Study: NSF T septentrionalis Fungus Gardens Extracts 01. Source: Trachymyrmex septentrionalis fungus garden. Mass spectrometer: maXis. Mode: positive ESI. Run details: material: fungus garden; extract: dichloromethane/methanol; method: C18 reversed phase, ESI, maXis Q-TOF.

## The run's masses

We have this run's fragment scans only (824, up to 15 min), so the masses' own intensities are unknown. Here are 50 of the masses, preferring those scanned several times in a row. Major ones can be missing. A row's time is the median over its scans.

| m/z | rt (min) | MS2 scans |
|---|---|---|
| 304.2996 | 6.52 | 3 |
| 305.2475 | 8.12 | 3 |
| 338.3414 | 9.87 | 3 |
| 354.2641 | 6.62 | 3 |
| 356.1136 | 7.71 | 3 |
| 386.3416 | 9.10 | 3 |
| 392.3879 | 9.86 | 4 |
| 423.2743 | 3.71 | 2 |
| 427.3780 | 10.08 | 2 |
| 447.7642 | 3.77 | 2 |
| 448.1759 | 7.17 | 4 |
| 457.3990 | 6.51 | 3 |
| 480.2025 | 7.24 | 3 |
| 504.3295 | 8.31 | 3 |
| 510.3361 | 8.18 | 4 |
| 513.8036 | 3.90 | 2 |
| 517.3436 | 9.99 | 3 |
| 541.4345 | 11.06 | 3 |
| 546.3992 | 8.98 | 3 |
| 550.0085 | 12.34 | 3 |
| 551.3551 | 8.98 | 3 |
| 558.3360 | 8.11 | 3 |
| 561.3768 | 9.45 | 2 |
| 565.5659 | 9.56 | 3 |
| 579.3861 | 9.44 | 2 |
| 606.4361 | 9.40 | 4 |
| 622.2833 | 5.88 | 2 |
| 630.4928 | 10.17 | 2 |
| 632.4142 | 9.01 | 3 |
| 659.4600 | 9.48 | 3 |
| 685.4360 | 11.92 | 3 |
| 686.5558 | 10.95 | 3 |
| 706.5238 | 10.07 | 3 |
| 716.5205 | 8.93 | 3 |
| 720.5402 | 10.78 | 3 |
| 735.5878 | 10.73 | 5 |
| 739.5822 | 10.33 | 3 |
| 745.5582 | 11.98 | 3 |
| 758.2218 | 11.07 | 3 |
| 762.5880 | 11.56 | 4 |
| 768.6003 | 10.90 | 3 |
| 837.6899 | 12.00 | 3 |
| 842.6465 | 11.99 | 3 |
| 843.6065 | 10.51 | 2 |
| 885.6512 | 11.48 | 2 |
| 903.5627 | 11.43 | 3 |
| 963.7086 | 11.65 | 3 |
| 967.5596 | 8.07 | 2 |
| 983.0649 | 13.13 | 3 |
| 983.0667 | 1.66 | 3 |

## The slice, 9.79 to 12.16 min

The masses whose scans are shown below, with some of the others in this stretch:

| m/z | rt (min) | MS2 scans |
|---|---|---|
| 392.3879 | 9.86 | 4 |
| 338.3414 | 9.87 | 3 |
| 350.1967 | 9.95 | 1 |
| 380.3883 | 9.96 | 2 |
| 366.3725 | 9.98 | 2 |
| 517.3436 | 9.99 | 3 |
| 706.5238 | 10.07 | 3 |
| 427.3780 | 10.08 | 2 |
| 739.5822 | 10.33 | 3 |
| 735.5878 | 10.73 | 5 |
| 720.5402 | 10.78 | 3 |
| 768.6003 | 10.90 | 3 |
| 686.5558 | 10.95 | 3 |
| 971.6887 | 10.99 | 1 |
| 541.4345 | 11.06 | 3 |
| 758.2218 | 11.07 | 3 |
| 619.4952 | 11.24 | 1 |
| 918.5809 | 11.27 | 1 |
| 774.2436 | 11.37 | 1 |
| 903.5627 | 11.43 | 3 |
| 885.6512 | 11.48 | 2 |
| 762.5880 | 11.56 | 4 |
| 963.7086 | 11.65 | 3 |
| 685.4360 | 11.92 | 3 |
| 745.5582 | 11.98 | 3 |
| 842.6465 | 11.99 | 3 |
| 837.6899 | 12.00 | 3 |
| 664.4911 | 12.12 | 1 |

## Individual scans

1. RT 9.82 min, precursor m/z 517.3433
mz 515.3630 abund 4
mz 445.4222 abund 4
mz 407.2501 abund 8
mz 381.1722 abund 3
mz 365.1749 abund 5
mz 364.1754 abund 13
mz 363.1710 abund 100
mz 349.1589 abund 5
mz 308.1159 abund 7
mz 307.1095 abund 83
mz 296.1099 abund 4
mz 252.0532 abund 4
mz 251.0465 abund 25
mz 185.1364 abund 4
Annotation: C31H50O4P+; most likely C31H49O4P as [M+H]+. No structure assigned. Estimated probability 0.91. Likely class: Organic phosphoric acids and derivatives.
Annotated peaks: 363.1710 C20H28O4P+; 307.1095 C16H20O4P+; 251.0465 C12H12O4P+
Ranked candidates for C31H49O4P [M+H]+: 0.14 CC(C)OP(=O)(Oc1ccc(C(C)(C)C)cc1C(C)(C)C)Oc1ccc(C(C)(C)C)cc1C(C)(C)C (in silico); 0.06 CCCOP(=O)(Oc1ccc(C(C)(C)C)cc1C(C)(C)C)Oc1ccc(C(C)(C)C)cc1C(C)(C)C (in silico); 0.80 something else

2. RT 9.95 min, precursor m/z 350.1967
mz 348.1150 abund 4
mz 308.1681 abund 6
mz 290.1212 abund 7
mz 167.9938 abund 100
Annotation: The ion is C20H32NS2+. Estimated probability 0.93.
Annotated peaks: 167.9938 C7H6NS2+
Ranked candidates for C20H31NS2 [M+H]+: 0.18 2-(2-pentyloctylsulfanyl)-1,3-benzothiazole, CCCCCCC(CCCCC)CSc1nc2ccccc2s1; 0.82 something else

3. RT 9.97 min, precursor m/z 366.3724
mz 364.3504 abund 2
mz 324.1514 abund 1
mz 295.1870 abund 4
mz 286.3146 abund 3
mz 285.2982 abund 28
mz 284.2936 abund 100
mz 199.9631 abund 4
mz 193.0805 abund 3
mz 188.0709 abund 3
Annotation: Likely N-cyclohexyloctadecanamide, CCCCCCCCCCCCCCCCCC(=O)NC1CCCCC1 or a close isomer (C24H47NO, [M+H]+). This scan alone may not settle the call. Estimated probability 0.73.
Annotated peaks: 284.2936 C18H38NO+ loss of C6H10

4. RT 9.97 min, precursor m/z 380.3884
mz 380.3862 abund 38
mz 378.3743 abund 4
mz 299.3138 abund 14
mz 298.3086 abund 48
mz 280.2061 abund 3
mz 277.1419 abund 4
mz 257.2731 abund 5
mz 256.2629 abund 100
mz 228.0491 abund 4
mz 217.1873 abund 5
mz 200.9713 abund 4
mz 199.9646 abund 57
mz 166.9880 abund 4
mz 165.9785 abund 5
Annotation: The ion is C25H50NO+. This scan alone may not settle the call.

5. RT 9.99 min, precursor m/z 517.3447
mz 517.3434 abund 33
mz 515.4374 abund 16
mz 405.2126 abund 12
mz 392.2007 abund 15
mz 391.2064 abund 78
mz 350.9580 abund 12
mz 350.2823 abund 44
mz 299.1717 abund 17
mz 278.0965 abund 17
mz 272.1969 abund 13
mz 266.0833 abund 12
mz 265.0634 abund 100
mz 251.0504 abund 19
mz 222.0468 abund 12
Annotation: The ion is C31H50O4P+. This scan alone may not settle the call.

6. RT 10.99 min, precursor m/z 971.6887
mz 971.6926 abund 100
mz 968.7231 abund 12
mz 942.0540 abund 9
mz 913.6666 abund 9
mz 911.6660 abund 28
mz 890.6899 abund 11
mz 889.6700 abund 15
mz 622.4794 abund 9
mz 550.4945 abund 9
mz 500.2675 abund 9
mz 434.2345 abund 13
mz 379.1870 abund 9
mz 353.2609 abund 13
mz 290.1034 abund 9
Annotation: Mass differences fit C2H4O2 to 911.6660. Formula: undetermined. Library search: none.

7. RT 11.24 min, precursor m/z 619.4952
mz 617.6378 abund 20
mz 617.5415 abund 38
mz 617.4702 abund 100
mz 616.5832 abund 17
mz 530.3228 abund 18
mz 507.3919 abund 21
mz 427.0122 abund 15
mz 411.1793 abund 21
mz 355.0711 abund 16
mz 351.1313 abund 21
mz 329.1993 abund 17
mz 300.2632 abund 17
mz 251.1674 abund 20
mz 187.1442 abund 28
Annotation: Ion formula probably C38H67O6+. This scan alone may not settle the call.

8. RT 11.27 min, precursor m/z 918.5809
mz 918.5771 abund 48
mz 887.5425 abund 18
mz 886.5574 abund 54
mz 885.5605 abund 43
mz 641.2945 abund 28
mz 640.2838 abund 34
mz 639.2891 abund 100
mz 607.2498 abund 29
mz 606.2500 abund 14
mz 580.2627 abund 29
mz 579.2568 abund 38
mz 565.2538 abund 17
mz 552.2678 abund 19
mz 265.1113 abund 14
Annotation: Mass differences fit CH4O to 886.5574. Formula: undetermined. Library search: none.

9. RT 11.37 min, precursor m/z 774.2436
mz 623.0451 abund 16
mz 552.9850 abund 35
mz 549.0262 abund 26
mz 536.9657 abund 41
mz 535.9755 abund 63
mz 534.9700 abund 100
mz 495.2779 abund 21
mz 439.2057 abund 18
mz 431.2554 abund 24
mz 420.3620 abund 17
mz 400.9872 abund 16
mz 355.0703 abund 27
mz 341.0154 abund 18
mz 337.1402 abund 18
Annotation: Ion formula probably C33H44NO20+. This scan alone may not settle the call.

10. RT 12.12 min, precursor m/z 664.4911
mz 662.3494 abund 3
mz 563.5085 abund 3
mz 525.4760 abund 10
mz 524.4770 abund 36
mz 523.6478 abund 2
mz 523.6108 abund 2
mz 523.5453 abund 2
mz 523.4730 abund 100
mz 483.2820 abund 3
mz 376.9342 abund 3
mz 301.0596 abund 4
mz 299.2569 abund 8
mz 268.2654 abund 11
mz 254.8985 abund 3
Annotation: phosphatidylethanolamine; PE 30:0; C35H70NO8P; [M+H]+.
Annotated peaks: 523.4730 C33H63O4+; 299.2569 C18H35O3+

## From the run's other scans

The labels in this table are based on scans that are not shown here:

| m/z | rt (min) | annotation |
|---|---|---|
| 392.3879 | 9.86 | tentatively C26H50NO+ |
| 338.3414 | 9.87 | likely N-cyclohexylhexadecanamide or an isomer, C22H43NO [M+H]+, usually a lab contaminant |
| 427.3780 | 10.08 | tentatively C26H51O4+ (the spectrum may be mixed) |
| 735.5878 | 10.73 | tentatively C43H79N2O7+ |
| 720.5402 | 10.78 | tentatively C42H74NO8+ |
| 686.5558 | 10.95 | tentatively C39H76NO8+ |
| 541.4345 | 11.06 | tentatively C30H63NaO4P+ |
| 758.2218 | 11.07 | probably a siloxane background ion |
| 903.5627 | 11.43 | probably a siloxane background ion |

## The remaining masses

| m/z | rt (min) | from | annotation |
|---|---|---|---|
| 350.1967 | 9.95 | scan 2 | C20H32NS2+ |
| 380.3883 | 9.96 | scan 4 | probably C25H50NO+ |
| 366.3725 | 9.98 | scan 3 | likely N-cyclohexyloctadecanamide or an isomer, C24H47NO [M+H]+, usually a lab contaminant |
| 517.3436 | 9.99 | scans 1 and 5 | probably C31H49O4P [M+H]+ |
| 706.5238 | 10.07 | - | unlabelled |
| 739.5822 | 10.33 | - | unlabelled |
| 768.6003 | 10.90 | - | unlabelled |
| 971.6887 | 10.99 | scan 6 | unlabelled |
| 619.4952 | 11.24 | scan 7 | tentatively C38H67O6+ |
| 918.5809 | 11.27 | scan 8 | unlabelled |
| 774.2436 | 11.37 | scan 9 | tentatively C33H44NO20+ |
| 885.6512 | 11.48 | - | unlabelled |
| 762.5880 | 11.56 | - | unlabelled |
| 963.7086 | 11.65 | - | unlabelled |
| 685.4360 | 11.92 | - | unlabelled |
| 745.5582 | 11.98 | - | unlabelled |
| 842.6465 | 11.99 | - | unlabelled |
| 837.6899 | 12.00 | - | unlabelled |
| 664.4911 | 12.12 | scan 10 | PE 30:0, C35H70NO8P [M+H]+ |